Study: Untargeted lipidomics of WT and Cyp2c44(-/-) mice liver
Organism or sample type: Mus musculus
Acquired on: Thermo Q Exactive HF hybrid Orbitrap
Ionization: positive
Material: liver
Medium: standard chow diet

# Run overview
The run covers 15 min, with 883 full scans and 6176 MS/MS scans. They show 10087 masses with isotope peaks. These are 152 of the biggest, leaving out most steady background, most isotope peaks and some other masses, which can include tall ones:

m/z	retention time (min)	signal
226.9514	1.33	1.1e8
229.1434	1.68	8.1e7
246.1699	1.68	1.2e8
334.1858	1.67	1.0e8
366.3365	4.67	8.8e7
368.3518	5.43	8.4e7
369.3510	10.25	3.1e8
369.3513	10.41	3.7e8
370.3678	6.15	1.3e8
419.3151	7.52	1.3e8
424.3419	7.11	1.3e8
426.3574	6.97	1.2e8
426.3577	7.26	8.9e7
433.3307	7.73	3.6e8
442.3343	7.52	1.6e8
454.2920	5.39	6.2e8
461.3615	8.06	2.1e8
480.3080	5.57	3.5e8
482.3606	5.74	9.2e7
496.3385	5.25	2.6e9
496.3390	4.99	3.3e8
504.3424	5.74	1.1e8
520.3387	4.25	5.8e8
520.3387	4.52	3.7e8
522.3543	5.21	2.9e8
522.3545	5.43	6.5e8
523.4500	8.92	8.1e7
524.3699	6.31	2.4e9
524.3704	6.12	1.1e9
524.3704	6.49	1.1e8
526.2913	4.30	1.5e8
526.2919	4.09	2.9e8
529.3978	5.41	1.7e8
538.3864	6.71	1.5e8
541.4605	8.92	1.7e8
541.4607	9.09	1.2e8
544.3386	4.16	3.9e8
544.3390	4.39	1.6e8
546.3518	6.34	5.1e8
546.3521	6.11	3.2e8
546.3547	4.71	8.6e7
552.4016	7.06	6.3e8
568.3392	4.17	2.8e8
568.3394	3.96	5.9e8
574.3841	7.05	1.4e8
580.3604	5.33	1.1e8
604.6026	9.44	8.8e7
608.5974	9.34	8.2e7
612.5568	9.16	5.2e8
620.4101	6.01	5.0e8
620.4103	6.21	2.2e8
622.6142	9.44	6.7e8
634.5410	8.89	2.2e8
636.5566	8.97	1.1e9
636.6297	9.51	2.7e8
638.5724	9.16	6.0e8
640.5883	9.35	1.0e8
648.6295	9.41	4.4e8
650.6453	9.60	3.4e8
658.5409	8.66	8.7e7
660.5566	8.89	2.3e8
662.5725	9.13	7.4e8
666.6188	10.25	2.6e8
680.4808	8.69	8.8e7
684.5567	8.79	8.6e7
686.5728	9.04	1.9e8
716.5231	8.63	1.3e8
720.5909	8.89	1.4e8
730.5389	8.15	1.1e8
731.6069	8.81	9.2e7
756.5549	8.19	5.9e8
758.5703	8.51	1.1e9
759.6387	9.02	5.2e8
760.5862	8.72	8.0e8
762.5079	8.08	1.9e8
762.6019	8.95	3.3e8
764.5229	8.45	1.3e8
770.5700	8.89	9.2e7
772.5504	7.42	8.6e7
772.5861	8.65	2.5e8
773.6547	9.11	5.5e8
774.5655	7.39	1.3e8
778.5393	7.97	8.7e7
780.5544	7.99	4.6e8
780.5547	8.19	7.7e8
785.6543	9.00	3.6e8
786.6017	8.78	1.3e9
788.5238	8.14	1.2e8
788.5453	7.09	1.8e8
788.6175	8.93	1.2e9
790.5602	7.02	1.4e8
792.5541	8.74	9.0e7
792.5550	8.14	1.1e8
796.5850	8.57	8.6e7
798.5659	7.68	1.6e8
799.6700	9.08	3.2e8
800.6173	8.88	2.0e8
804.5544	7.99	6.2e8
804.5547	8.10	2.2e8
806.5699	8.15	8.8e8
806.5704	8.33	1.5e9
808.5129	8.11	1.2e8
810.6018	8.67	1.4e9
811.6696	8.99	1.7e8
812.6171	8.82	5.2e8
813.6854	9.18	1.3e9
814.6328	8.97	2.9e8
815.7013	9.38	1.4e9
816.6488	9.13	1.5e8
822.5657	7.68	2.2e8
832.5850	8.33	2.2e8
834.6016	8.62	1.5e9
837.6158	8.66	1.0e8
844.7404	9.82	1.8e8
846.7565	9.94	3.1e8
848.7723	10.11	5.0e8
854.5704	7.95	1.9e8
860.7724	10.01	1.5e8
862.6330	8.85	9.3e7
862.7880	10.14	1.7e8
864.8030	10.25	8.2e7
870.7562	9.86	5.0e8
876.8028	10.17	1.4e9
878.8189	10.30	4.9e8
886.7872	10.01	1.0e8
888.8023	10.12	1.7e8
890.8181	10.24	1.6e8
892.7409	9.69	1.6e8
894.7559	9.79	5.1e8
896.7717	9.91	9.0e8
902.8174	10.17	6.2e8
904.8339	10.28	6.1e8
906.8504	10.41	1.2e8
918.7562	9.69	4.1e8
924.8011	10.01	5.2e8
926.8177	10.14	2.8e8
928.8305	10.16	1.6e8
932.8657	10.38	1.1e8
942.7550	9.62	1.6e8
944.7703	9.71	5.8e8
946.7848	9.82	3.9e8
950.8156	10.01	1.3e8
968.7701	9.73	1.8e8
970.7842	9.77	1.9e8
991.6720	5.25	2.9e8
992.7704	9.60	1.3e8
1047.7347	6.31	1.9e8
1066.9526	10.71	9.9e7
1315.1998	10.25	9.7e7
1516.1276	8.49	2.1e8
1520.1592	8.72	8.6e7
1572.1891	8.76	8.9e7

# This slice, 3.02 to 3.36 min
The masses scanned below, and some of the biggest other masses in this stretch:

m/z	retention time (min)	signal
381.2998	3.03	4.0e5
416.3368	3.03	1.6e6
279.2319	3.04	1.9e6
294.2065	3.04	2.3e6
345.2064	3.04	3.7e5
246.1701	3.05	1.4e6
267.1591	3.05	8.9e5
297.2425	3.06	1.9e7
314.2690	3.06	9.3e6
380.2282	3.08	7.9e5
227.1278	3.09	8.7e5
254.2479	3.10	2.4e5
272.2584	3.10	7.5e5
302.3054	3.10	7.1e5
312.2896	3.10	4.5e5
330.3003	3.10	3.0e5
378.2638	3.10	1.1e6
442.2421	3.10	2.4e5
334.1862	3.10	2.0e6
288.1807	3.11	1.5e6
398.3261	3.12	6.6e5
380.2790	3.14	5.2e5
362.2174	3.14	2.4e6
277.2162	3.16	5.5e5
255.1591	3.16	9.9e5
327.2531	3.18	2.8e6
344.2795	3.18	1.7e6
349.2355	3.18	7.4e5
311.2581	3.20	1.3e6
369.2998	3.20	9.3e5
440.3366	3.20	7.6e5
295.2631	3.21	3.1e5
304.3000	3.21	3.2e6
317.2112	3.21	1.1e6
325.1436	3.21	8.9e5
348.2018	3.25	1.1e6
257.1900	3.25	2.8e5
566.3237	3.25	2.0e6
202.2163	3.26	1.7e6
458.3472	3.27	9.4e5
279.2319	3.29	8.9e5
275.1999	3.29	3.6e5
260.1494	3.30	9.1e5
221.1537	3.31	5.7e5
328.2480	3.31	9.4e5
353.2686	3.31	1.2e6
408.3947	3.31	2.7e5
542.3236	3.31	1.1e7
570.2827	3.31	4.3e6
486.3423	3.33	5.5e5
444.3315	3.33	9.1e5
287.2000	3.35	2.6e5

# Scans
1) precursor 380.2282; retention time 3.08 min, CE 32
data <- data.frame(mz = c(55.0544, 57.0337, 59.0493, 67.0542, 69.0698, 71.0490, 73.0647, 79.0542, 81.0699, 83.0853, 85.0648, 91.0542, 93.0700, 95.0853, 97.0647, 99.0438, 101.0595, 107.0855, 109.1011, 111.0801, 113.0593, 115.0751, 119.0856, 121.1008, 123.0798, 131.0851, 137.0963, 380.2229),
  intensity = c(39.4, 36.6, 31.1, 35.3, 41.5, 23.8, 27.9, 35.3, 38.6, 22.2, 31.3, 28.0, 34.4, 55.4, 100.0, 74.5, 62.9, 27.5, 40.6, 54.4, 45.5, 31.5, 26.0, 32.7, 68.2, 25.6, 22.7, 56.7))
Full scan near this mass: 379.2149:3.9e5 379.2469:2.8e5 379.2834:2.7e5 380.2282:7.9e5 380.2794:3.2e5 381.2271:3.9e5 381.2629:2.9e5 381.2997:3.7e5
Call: Formula candidates: C17H34NO8+, score 0.75. The first would be C17H30O8 as [M+NH4]+. Under C17H34NO8+: fragment formulas: 137.0963 C9H13O+, 131.0851 C10H11+, 119.0856 C9H11+, 115.0751 C6H11O2+, 113.0593 C6H9O2+, 111.0801 C7H11O+, 109.1011 C8H13+, 107.0855 C8H11+, 101.0595 C5H9O2+, 99.0438 C5H7O2+, 97.0647 C6H9O+, 95.0853 C7H11+, 93.0700 C7H9+, 91.0542 C7H7+, 85.0648 C5H9O+, 83.0853 C6H11+, 81.0699 C6H9+, 79.0542 C6H7+, 73.0647 C4H9O+, 71.0490 C4H7O+, 69.0698 C5H9+, 67.0542 C5H7+, 59.0493 C3H7O+, 57.0337 C3H5O+, 55.0544 C4H7+. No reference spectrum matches. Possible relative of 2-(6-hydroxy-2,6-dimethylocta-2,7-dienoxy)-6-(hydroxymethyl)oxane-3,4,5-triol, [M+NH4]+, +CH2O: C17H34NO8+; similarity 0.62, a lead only.

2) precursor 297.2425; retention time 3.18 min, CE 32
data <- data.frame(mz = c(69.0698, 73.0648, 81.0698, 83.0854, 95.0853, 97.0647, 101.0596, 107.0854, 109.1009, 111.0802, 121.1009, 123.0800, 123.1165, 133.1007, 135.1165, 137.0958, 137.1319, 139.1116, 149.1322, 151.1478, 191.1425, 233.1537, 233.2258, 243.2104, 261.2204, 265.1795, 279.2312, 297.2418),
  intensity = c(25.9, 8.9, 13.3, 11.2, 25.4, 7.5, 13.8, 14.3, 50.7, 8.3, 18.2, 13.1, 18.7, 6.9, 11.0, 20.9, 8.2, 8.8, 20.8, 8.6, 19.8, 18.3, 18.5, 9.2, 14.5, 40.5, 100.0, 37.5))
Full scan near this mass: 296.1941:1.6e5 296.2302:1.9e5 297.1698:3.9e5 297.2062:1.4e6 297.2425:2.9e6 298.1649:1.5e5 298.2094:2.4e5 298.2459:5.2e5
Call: Composition C18H33O3+; not identified further.
Assigned peaks:
  69.0698 C5H9+
  73.0648 C4H9O+
  81.0698 C6H9+
  83.0854 C6H11+
  95.0853 C7H11+
  97.0647 C6H9O+
  101.0596 C5H9O2+
  107.0854 C8H11+
  109.1009 C8H13+
  111.0802 C7H11O+
  133.1007 C10H13+
  135.1165 C10H15+
  137.0958 C9H13O+
  137.1319 C10H17+
  139.1116 C9H15O+
  149.1322 C11H17+
  151.1478 C11H19+
  233.2258 C17H29+ (loss of CH2O2 + H2O)
  243.2104 C18H27+ (loss of 3 H2O)
  261.2204 C18H29O+ (loss of 2 H2O)
  279.2312 C18H31O2+ (loss of H2O)
  297.2418 C18H33O3+ precursor

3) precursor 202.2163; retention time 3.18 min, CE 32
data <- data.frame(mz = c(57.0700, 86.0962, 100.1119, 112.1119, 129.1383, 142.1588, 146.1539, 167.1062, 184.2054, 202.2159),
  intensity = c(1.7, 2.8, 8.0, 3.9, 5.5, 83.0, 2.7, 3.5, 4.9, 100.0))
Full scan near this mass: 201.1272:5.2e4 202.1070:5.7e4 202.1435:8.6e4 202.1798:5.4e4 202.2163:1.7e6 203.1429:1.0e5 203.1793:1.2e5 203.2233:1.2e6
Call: C12H28NO+; most likely C12H27NO as [M+H]+. No structure assigned. Likely class: Organonitrogen compounds.
Assigned peaks:
  100.1119 C6H14N+
  142.1588 C9H20N+ (loss of C3H8O)
  184.2054 C12H26N+ (loss of H2O)
  202.2159 C12H28NO+ precursor
Possible structures for C12H27NO [M+H]+ (probability):
  4-(dibutylamino)butan-2-ol, CCCCN(CCCC)CCC(C)O (in silico) 16%
  none of these 84%

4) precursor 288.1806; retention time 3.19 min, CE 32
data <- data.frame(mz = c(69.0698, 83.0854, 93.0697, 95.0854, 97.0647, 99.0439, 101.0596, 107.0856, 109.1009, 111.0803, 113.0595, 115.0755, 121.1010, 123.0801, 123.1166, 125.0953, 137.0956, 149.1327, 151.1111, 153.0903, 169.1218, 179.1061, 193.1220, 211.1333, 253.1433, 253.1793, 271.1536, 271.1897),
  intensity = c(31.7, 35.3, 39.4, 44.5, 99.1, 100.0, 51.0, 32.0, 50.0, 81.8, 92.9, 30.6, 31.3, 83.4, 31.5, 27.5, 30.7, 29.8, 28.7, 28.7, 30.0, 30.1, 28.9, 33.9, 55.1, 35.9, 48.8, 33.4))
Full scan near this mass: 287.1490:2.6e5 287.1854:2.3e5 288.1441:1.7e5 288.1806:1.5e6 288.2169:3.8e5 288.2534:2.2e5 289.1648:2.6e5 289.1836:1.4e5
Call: Tentative composition C14H26NO5+.
Assigned peaks:
  69.0698 C5H9+
  83.0854 C6H11+
  93.0697 C7H9+
  95.0854 C7H11+
  97.0647 C6H9O+
  99.0439 C5H7O2+
  101.0596 C5H9O2+
  107.0856 C8H11+
  109.1009 C8H13+
  111.0803 C7H11O+
  113.0595 C6H9O2+
  115.0755 C6H11O2+
  125.0953 C8H13O+
  137.0956 C9H13O+
  149.1327 C11H17+
  151.1111 C10H15O+
  153.0903 C9H13O2+
  169.1218 C10H17O2+
  179.1061 C11H15O2+
  193.1220 C12H17O2+
  211.1333 C12H19O3+ (loss of C2H7NO2)
  253.1433 C14H21O4+ (loss of H2O + NH3)
  271.1536 C14H23O5+ (loss of NH3)

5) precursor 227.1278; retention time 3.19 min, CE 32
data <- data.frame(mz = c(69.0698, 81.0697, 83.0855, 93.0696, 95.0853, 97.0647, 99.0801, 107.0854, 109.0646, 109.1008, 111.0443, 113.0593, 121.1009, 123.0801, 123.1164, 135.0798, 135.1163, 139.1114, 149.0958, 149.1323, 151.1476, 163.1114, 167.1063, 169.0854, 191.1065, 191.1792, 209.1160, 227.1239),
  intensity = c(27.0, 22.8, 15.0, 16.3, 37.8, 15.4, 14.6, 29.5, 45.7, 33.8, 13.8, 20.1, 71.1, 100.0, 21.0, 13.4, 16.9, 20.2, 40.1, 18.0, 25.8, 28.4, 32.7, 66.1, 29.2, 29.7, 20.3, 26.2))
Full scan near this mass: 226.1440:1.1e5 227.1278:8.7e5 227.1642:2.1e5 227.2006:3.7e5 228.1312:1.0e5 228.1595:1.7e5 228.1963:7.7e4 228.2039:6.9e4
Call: Composition C12H19O4+; not identified further.
Assigned peaks:
  69.0698 C5H9+
  81.0697 C6H9+
  83.0855 C6H11+
  93.0696 C7H9+
  95.0853 C7H11+
  97.0647 C6H9O+
  99.0801 C6H11O+
  107.0854 C8H11+
  109.0646 C7H9O+
  109.1008 C8H13+
  111.0443 C6H7O2+
  113.0593 C6H9O2+
  135.0798 C9H11O+ (loss of C3H8O3)
  135.1163 C10H15+ (loss of C2H4O4)
  139.1114 C9H15O+ (loss of C3H4O3)
  149.0958 C10H13O+ (loss of C2H6O3)
  149.1323 C11H17+ (loss of CH2O4)
  163.1114 C11H15O+ (loss of CH2O2 + H2O)
  167.1063 C10H15O2+ (loss of C2H4O2)
  169.0854 C9H13O3+ (loss of C3H6O)
  191.1065 C12H15O2+ (loss of 2 H2O)
  209.1160 C12H17O3+ (loss of H2O)

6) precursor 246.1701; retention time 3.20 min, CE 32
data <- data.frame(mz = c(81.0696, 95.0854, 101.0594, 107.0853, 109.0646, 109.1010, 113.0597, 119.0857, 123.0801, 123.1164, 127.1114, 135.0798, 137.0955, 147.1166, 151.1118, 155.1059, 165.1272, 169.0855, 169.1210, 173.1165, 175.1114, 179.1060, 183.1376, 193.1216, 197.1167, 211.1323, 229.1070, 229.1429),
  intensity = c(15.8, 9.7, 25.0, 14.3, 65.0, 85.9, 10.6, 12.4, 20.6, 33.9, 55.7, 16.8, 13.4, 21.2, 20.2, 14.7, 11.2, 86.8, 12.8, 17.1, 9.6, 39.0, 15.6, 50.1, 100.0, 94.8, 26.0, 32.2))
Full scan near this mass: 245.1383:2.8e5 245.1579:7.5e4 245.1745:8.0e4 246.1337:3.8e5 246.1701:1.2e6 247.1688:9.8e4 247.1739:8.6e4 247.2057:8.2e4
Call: Composition C12H24NO4+; not identified further.
Assigned peaks:
  81.0696 C6H9+
  95.0854 C7H11+
  101.0594 C5H9O2+
  107.0853 C8H11+
  109.0646 C7H9O+
  109.1010 C8H13+
  113.0597 C6H9O2+
  119.0857 C9H11+
  127.1114 C8H15O+
  135.0798 C9H11O+
  137.0955 C9H13O+
  147.1166 C11H15+
  151.1118 C10H15O+
  155.1059 C9H15O2+ (loss of C3H9NO2)
  165.1272 C11H17O+
  169.0855 C9H13O3+
  169.1210 C10H17O2+ (loss of C2H7NO2)
  173.1165 C9H17O3+ (loss of C3H7NO)
  175.1114 C12H15O+
  179.1060 C11H15O2+
  183.1376 C11H19O2+ (loss of CH5NO2)
  193.1216 C12H17O2+ (loss of 2 H2O + NH3)
  197.1167 C11H17O3+
  211.1323 C12H19O3+ (loss of H2O + NH3)
  229.1429 C12H21O4+ (loss of NH3)

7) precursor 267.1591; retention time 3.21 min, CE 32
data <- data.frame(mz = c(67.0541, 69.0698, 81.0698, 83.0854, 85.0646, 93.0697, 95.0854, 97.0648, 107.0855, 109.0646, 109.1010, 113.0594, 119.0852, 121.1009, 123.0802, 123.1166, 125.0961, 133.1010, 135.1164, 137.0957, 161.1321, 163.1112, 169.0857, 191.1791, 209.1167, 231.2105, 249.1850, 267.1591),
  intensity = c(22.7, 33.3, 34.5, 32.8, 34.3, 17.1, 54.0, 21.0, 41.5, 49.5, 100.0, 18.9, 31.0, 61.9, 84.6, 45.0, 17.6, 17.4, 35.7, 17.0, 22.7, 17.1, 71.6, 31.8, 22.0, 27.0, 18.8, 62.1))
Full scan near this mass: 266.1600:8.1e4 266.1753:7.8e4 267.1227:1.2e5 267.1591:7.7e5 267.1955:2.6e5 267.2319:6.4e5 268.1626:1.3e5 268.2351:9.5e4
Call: Composition C15H23O4+; not identified further.
Assigned peaks:
  67.0541 C5H7+
  69.0698 C5H9+
  81.0698 C6H9+
  83.0854 C6H11+
  85.0646 C5H9O+
  93.0697 C7H9+
  95.0854 C7H11+
  97.0648 C6H9O+
  107.0855 C8H11+
  109.0646 C7H9O+
  109.1010 C8H13+
  113.0594 C6H9O2+
  119.0852 C9H11+
  125.0961 C8H13O+
  133.1010 C10H13+
  135.1164 C10H15+
  137.0957 C9H13O+
  161.1321 C12H17+
  163.1112 C11H15O+
  169.0857 C9H13O3+ (loss of C6H10O)
  209.1167 C12H17O3+ (loss of C3H6O)
  267.1591 C15H23O4+ precursor

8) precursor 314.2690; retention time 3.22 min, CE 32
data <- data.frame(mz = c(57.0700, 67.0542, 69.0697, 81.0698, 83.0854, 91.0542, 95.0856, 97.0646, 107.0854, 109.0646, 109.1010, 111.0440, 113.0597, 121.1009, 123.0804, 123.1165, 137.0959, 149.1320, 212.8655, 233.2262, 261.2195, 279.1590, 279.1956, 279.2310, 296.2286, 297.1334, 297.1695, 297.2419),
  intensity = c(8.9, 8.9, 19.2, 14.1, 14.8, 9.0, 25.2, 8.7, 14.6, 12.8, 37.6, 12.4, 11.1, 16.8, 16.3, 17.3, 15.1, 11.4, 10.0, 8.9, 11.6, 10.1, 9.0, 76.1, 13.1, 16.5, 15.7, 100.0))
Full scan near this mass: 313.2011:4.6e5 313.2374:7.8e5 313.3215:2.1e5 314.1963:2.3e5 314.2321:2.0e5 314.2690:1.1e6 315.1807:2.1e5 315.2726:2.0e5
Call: Appears at about the same time as scan 2, and together they fit one molecule, C18H32O3, as [M+H]+ there and [M+NH4]+ here. That would make the ion C18H36NO3+.
Assigned peaks:
  57.0700 C4H9+
  67.0542 C5H7+
  69.0697 C5H9+
  81.0698 C6H9+
  83.0854 C6H11+
  91.0542 C7H7+
  95.0856 C7H11+
  97.0646 C6H9O+
  107.0854 C8H11+
  109.0646 C7H9O+
  109.1010 C8H13+
  111.0440 C6H7O2+
  113.0597 C6H9O2+
  137.0959 C9H13O+
  149.1320 C11H17+
  233.2262 C17H29+
  261.2195 C18H29O+ (loss of 2 H2O + NH3)
  279.2310 C18H31O2+ (loss of H2O + NH3)
  297.2419 C18H33O3+ (loss of NH3)

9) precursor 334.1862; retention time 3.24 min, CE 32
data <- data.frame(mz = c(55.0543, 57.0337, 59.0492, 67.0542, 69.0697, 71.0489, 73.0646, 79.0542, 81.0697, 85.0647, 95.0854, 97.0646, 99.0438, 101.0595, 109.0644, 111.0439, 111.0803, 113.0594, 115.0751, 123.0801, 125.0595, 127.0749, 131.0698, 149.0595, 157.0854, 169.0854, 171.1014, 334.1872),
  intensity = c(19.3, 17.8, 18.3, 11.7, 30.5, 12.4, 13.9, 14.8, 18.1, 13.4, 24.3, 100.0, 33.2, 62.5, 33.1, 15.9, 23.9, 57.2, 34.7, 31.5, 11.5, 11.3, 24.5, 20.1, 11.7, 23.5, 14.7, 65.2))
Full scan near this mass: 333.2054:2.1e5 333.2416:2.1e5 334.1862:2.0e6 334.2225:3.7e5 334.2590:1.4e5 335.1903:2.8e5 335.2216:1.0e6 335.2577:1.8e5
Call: Composition C15H28NO7+; not identified further.
Assigned peaks:
  55.0543 C4H7+
  57.0337 C3H5O+
  59.0492 C3H7O+
  67.0542 C5H7+
  69.0697 C5H9+
  71.0489 C4H7O+
  73.0646 C4H9O+
  79.0542 C6H7+
  81.0697 C6H9+
  85.0647 C5H9O+
  95.0854 C7H11+
  97.0646 C6H9O+
  99.0438 C5H7O2+
  101.0595 C5H9O2+
  109.0644 C7H9O+
  111.0439 C6H7O2+
  111.0803 C7H11O+
  113.0594 C6H9O2+
  115.0751 C6H11O2+
  125.0595 C7H9O2+
  127.0749 C7H11O2+
  131.0698 C6H11O3+
  149.0595 C9H9O2+
  157.0854 C8H13O3+
  169.0854 C9H13O3+
  171.1014 C9H15O3+
  334.1872 C15H28NO7+ precursor

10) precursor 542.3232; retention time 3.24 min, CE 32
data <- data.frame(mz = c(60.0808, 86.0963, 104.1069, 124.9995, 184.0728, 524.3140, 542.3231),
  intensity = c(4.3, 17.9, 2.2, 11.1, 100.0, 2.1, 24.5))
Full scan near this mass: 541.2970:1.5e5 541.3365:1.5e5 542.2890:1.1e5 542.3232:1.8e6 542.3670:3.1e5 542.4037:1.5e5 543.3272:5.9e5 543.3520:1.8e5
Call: [M+H]+ of LPC 20:5, C28H48NO7P (rule-based lipid annotation). The chain is known only by its carbons and double bonds.
Assigned peaks:
  60.0808 C3H10N+
  86.0963 C5H12N+
  124.9995 C2H6O4P+
  184.0728 C5H15NO4P+
  542.3231 C28H49NO7P+ precursor

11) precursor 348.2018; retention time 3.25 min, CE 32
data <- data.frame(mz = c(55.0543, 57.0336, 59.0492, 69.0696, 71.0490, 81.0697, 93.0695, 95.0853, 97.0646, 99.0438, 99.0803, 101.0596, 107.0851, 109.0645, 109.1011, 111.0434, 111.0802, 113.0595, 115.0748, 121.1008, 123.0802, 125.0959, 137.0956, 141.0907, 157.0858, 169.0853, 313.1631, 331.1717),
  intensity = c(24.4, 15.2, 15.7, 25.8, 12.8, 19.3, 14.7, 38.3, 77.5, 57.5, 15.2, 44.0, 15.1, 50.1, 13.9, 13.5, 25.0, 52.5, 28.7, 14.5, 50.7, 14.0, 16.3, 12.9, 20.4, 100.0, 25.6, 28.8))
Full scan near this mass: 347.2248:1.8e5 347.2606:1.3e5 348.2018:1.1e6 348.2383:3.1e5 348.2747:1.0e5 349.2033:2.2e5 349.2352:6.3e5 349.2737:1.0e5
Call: C16H30NO7+; most likely C16H26O7 as [M+NH4]+. No structure assigned.
Assigned peaks:
  55.0543 C4H7+
  57.0336 C3H5O+
  59.0492 C3H7O+
  69.0696 C5H9+
  71.0490 C4H7O+
  81.0697 C6H9+
  93.0695 C7H9+
  95.0853 C7H11+
  97.0646 C6H9O+
  99.0438 C5H7O2+
  99.0803 C6H11O+
  101.0596 C5H9O2+
  107.0851 C8H11+
  109.0645 C7H9O+
  109.1011 C8H13+
  111.0434 C6H7O2+
  111.0802 C7H11O+
  113.0595 C6H9O2+
  115.0748 C6H11O2+
  125.0959 C8H13O+
  137.0956 C9H13O+
  141.0907 C8H13O2+
  157.0858 C8H13O3+
  169.0853 C9H13O3+
  313.1631 C16H25O6+ (loss of H2O + NH3)

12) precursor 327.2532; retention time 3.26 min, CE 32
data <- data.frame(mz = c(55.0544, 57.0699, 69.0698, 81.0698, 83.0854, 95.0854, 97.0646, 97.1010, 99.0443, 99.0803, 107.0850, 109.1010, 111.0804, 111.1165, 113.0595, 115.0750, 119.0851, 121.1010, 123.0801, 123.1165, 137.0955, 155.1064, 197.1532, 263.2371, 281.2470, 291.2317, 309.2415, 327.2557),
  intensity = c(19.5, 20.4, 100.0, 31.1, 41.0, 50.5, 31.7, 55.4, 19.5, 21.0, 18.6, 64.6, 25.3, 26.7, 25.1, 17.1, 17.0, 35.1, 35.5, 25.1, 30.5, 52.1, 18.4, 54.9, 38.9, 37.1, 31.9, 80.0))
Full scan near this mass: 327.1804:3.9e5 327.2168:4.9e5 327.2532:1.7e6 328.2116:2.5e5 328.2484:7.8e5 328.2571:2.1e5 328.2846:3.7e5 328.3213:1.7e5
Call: [M+H]+ of C19H34O4. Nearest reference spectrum Nephromopsic acid, CCCCCCCCCCCCCC1OC(=O)C(C)C1C(=O)O; the fit is partial, so an isomer is as likely. Branching and double-bond position are not determined by this spectrum.
Assigned peaks:
  55.0544 C4H7+
  57.0699 C4H9+
  69.0698 C5H9+
  81.0698 C6H9+
  83.0854 C6H11+
  95.0854 C7H11+
  97.0646 C6H9O+
  97.1010 C7H13+
  107.0850 C8H11+
  109.1010 C8H13+
  111.1165 C8H15+
  119.0851 C9H11+
  137.0955 C9H13O+
  263.2371 C18H31O+ (loss of CH2O2 + H2O)
  281.2470 C18H33O2+ (loss of CH2O2)
  291.2317 C19H31O2+ (loss of 2 H2O)
  309.2415 C19H33O3+ (loss of H2O)
  327.2557 C19H35O4+ precursor

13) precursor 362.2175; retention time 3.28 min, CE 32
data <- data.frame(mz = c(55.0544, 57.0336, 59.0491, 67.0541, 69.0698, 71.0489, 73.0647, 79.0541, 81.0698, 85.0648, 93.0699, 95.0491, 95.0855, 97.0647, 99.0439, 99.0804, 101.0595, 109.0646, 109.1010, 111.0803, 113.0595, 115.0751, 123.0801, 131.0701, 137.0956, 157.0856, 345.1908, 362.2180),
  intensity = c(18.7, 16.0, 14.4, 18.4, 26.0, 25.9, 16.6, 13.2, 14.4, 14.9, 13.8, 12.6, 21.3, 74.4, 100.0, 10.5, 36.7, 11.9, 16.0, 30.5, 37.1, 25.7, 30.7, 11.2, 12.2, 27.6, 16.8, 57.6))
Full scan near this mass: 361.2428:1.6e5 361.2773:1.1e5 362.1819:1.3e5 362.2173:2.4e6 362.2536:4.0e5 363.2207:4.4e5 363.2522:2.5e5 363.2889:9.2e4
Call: Tentative composition C17H32NO7+.
Assigned peaks:
  55.0544 C4H7+
  57.0336 C3H5O+
  59.0491 C3H7O+
  67.0541 C5H7+
  69.0698 C5H9+
  71.0489 C4H7O+
  73.0647 C4H9O+
  79.0541 C6H7+
  81.0698 C6H9+
  85.0648 C5H9O+
  93.0699 C7H9+
  95.0491 C6H7O+
  95.0855 C7H11+
  97.0647 C6H9O+
  99.0439 C5H7O2+
  99.0804 C6H11O+
  101.0595 C5H9O2+
  109.0646 C7H9O+
  109.1010 C8H13+
  111.0803 C7H11O+
  113.0595 C6H9O2+
  115.0751 C6H11O2+
  131.0701 C6H11O3+
  137.0956 C9H13O+
  157.0856 C8H13O3+
  345.1908 C17H29O7+ (loss of NH3)
  362.2180 C17H32NO7+ precursor
Possible structures for C17H28O7 [M+NH4]+ (probability):
  Monic acid A, CC(=CC(=O)O)CC1OCC(CC2OC2C(C)C(C)O)C(O)C1O 10%
  none of these 90%

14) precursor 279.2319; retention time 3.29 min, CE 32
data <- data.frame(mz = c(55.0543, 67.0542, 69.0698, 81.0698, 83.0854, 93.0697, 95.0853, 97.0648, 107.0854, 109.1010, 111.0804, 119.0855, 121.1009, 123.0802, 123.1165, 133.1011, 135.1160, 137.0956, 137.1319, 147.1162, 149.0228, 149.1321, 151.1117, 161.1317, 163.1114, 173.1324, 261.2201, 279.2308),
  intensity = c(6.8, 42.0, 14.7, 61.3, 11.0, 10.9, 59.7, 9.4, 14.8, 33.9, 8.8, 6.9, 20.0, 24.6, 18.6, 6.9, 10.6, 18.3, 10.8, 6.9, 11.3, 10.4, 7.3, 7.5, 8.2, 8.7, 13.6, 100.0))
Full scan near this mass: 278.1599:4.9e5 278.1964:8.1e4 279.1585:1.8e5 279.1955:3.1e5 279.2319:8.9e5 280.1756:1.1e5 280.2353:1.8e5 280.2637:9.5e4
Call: Composition C18H31O2+; not identified further. Likely class: Fatty Acyls.
Assigned peaks:
  55.0543 C4H7+
  67.0542 C5H7+
  69.0698 C5H9+
  81.0698 C6H9+
  83.0854 C6H11+
  93.0697 C7H9+
  95.0853 C7H11+
  97.0648 C6H9O+
  107.0854 C8H11+
  109.1010 C8H13+
  111.0804 C7H11O+
  119.0855 C9H11+
  133.1011 C10H13+
  135.1160 C10H15+
  137.0956 C9H13O+
  137.1319 C10H17+
  147.1162 C11H15+
  149.1321 C11H17+
  151.1117 C10H15O+
  161.1317 C12H17+
  163.1114 C11H15O+
  261.2201 C18H29O+ (loss of H2O)
  279.2308 C18H31O2+ precursor

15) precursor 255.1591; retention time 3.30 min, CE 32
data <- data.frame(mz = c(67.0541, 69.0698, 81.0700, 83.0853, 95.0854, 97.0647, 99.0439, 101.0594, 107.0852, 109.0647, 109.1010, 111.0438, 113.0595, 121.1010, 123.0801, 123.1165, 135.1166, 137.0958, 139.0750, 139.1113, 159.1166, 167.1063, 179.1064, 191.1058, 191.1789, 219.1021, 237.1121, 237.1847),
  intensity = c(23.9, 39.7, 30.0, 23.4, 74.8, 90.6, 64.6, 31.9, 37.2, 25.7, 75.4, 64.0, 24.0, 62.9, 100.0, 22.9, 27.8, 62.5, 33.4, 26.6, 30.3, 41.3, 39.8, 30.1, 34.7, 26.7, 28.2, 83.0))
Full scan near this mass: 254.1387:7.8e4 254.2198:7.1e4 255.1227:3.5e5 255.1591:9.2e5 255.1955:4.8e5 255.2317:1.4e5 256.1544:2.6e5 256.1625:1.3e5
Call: Composition C14H23O4+; not identified further.
Assigned peaks:
  67.0541 C5H7+
  69.0698 C5H9+
  81.0700 C6H9+
  83.0853 C6H11+
  95.0854 C7H11+
  97.0647 C6H9O+
  99.0439 C5H7O2+
  101.0594 C5H9O2+
  107.0852 C8H11+
  109.0647 C7H9O+
  109.1010 C8H13+
  111.0438 C6H7O2+
  113.0595 C6H9O2+
  135.1166 C10H15+
  137.0958 C9H13O+
  139.0750 C8H11O2+
  139.1113 C9H15O+
  159.1166 C12H15+
  167.1063 C10H15O2+ (loss of C4H8O2)
  179.1064 C11H15O2+ (loss of C3H8O2)
  191.1058 C12H15O2+

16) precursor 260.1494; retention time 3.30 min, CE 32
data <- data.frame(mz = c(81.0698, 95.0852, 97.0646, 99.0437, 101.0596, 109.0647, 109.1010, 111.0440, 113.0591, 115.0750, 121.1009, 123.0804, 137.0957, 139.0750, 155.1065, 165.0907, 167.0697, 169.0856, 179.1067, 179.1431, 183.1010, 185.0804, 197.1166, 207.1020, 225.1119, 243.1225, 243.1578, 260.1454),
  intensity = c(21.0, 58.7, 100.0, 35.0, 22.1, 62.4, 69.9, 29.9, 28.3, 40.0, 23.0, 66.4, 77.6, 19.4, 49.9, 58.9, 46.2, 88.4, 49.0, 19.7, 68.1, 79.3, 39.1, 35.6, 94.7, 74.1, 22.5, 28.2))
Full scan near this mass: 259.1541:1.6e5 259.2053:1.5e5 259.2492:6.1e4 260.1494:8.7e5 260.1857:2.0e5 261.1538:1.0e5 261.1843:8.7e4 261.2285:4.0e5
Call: Composition C12H22NO5+; not identified further.
Assigned peaks:
  81.0698 C6H9+
  95.0852 C7H11+
  97.0646 C6H9O+
  99.0437 C5H7O2+
  101.0596 C5H9O2+
  109.0647 C7H9O+
  109.1010 C8H13+
  111.0440 C6H7O2+
  113.0591 C6H9O2+
  115.0750 C6H11O2+
  137.0957 C9H13O+
  139.0750 C8H11O2+
  155.1065 C9H15O2+
  165.0907 C10H13O2+
  167.0697 C9H11O3+
  169.0856 C9H13O3+ (loss of C3H9NO2)
  179.1067 C11H15O2+
  183.1010 C10H15O3+ (loss of C2H7NO2)
  185.0804 C9H13O4+ (loss of C3H9NO)
  197.1166 C11H17O3+ (loss of CH5NO2)
  207.1020 C12H15O3+ (loss of 2 H2O + NH3)
  225.1119 C12H17O4+ (loss of H2O + NH3)
  243.1225 C12H19O5+ (loss of NH3)

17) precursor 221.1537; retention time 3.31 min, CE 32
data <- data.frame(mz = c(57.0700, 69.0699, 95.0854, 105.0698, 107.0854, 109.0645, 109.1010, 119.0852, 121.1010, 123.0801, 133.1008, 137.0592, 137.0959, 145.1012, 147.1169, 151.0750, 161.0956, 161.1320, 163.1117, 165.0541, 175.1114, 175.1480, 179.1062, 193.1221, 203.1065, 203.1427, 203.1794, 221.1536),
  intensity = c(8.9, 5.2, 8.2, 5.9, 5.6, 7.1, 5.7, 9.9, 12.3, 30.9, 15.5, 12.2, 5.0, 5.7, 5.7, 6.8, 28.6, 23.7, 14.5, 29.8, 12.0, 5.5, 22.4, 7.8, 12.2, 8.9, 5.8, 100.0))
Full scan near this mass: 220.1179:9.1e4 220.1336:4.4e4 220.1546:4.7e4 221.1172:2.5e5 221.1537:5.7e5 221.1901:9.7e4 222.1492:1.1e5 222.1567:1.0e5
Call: Composition C14H21O2+; not identified further.
Assigned peaks:
  57.0700 C4H9+
  69.0699 C5H9+
  95.0854 C7H11+
  105.0698 C8H9+
  107.0854 C8H11+
  109.0645 C7H9O+
  109.1010 C8H13+
  119.0852 C9H11+
  133.1008 C10H13+ (loss of C4H8O2)
  137.0592 C8H9O2+ (loss of C6H12)
  137.0959 C9H13O+ (loss of C5H8O)
  145.1012 C11H13+ (loss of C3H8O2)
  147.1169 C11H15+ (loss of C3H6O2)
  151.0750 C9H11O2+ (loss of C5H10)
  161.0956 C11H13O+ (loss of C3H8O)
  161.1320 C12H17+ (loss of C2H4O2)
  163.1117 C11H15O+ (loss of C3H6O)
  175.1114 C12H15O+ (loss of C2H6O)
  175.1480 C13H19+ (loss of CH2O2)
  179.1062 C11H15O2+ (loss of C3H6)
  193.1221 C12H17O2+ (loss of C2H4)
  203.1427 C14H19O+ (loss of H2O)
  221.1536 C14H21O2+ precursor

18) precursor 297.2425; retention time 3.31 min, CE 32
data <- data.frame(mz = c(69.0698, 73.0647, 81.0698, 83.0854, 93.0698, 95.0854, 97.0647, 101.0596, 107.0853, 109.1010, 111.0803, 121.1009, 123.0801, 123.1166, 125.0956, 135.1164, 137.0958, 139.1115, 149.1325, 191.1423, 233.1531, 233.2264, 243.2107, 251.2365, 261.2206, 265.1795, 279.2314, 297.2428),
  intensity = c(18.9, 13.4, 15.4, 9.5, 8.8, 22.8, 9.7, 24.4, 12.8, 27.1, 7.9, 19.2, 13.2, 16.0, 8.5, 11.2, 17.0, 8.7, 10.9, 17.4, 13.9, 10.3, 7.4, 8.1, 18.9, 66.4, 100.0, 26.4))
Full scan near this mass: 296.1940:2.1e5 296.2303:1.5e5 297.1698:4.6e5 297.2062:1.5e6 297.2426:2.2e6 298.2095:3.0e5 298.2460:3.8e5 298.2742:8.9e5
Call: Comes out with scan 8, and the two masses fit one molecule, C18H32O3, as [M+NH4]+ there and [M+H]+ here. So this ion is probably C18H33O3+.
Assigned peaks:
  69.0698 C5H9+
  73.0647 C4H9O+
  81.0698 C6H9+
  83.0854 C6H11+
  93.0698 C7H9+
  95.0854 C7H11+
  97.0647 C6H9O+
  101.0596 C5H9O2+
  107.0853 C8H11+
  109.1010 C8H13+
  111.0803 C7H11O+
  125.0956 C8H13O+
  135.1164 C10H15+
  137.0958 C9H13O+
  139.1115 C9H15O+
  149.1325 C11H17+
  233.2264 C17H29+ (loss of CH2O2 + H2O)
  243.2107 C18H27+ (loss of 3 H2O)
  251.2365 C17H31O+ (loss of CH2O2)
  261.2206 C18H29O+ (loss of 2 H2O)
  279.2314 C18H31O2+ (loss of H2O)
  297.2428 C18H33O3+ precursor
Possible structures for C18H32O3 [M+H]+ (probability):
  oxacyclononadecane-2,16-dione, O=C1CCCCCCCCCCCCCC(=O)OCCC1 6%
  16-(oxiren-2-yl)hexadecanoic acid, O=C(O)CCCCCCCCCCCCCCCC1=CO1 3%
  oxacyclononadecane-2,5-dione, O=C1CCCCCCCCCCCCCCOC(=O)CC1 3%
  none of these 88%

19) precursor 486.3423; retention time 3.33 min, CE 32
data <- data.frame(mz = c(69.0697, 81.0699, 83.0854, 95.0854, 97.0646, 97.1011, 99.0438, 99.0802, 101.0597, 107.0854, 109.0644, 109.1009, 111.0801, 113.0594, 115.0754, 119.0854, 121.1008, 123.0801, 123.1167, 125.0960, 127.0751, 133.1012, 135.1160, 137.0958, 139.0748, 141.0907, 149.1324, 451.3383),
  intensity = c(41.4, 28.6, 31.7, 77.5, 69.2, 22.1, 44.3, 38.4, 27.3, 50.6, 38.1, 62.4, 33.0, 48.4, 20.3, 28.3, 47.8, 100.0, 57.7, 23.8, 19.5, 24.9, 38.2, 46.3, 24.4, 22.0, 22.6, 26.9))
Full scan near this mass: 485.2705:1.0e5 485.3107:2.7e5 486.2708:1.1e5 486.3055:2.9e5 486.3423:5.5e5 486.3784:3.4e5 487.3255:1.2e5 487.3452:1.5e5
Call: C26H48NO7+; most likely C26H44O7 as [M+NH4]+. No structure assigned. The spectrum may be mixed.
Assigned peaks:
  69.0697 C5H9+
  81.0699 C6H9+
  83.0854 C6H11+
  95.0854 C7H11+
  97.0646 C6H9O+
  97.1011 C7H13+
  99.0438 C5H7O2+
  99.0802 C6H11O+
  101.0597 C5H9O2+
  107.0854 C8H11+
  109.0644 C7H9O+
  109.1009 C8H13+
  111.0801 C7H11O+
  113.0594 C6H9O2+
  115.0754 C6H11O2+
  119.0854 C9H11+
  125.0960 C8H13O+
  127.0751 C7H11O2+
  133.1012 C10H13+
  135.1160 C10H15+
  137.0958 C9H13O+
  139.0748 C8H11O2+
  141.0907 C8H13O2+
  149.1324 C11H17+

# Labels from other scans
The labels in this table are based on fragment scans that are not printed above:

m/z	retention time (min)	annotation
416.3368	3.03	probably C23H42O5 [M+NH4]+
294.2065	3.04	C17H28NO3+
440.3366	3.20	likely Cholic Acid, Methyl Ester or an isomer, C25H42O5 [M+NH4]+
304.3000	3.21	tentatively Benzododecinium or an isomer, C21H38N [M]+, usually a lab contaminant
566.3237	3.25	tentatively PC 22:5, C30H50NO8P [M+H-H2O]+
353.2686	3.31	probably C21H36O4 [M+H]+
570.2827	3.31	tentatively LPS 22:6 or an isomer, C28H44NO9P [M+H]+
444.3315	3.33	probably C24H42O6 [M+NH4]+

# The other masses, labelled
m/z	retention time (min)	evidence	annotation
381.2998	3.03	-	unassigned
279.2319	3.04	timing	probably [M+H-H2O]+ of the molecule that gives 314.2690 (C18H32O3)
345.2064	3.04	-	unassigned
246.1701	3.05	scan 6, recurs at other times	C12H24NO4+ (perhaps background, or a peak's tail)
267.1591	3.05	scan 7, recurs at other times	C15H23O4+ (perhaps background, or a peak's tail)
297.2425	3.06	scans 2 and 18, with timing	probably [M+H]+ of the molecule that gives 314.2690 (C18H32O3)
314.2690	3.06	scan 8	probably C18H32O3 [M+NH4]+
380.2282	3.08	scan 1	unassigned
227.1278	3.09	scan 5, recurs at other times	C12H19O4+ (perhaps background, or a peak's tail)
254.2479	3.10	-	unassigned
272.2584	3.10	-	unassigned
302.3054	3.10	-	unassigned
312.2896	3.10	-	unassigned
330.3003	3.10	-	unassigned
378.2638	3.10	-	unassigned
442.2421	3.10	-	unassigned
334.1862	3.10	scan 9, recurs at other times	C15H28NO7+ (perhaps background, or a peak's tail)
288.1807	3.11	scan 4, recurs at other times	tentatively C14H26NO5+ (perhaps background, or a peak's tail)
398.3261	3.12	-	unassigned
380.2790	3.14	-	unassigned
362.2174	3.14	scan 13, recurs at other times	tentatively C17H32NO7+ (perhaps background, or a peak's tail)
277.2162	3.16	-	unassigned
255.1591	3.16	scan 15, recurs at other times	C14H23O4+ (perhaps background, or a peak's tail)
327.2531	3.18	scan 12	tentatively Nephromopsic acid or an isomer, C19H34O4 [M+H]+
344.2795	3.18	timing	probably [M+NH4]+ of the molecule that gives 327.2531 (tentatively Nephromopsic acid or an isomer)
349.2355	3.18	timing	probably [M+Na]+ of the molecule that gives 327.2531 (tentatively Nephromopsic acid or an isomer)
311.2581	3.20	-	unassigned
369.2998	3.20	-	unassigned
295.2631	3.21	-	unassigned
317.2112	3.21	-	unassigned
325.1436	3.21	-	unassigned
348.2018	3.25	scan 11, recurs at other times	probably C16H26O7 [M+NH4]+ (perhaps background, or a peak's tail)
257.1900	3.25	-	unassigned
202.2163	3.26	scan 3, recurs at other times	probably C12H27NO [M+H]+ (perhaps background, or a peak's tail)
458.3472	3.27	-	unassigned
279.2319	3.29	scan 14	C18H31O2+
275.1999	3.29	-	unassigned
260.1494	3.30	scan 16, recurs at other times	C12H22NO5+ (perhaps background, or a peak's tail)
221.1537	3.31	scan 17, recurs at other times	C14H21O2+ (perhaps background, or a peak's tail)
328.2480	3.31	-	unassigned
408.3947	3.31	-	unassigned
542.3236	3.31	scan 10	LPC 20:5, C28H48NO7P [M+H]+
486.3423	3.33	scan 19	probably C26H44O7 [M+NH4]+ (the spectrum may be mixed)
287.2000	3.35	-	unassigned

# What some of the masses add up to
- At 3.06 min, 3 masses probably come from one molecule, C18H32O3: 314.2690 [M+NH4]+, 297.2425 [M+H]+ and 279.2319 [M+H-H2O]+.
- At 3.18 min, 3 masses probably come from one molecule, tentatively Nephromopsic acid or an isomer (C19H34O4): 327.2531 [M+H]+, 349.2355 [M+Na]+ and 344.2795 [M+NH4]+.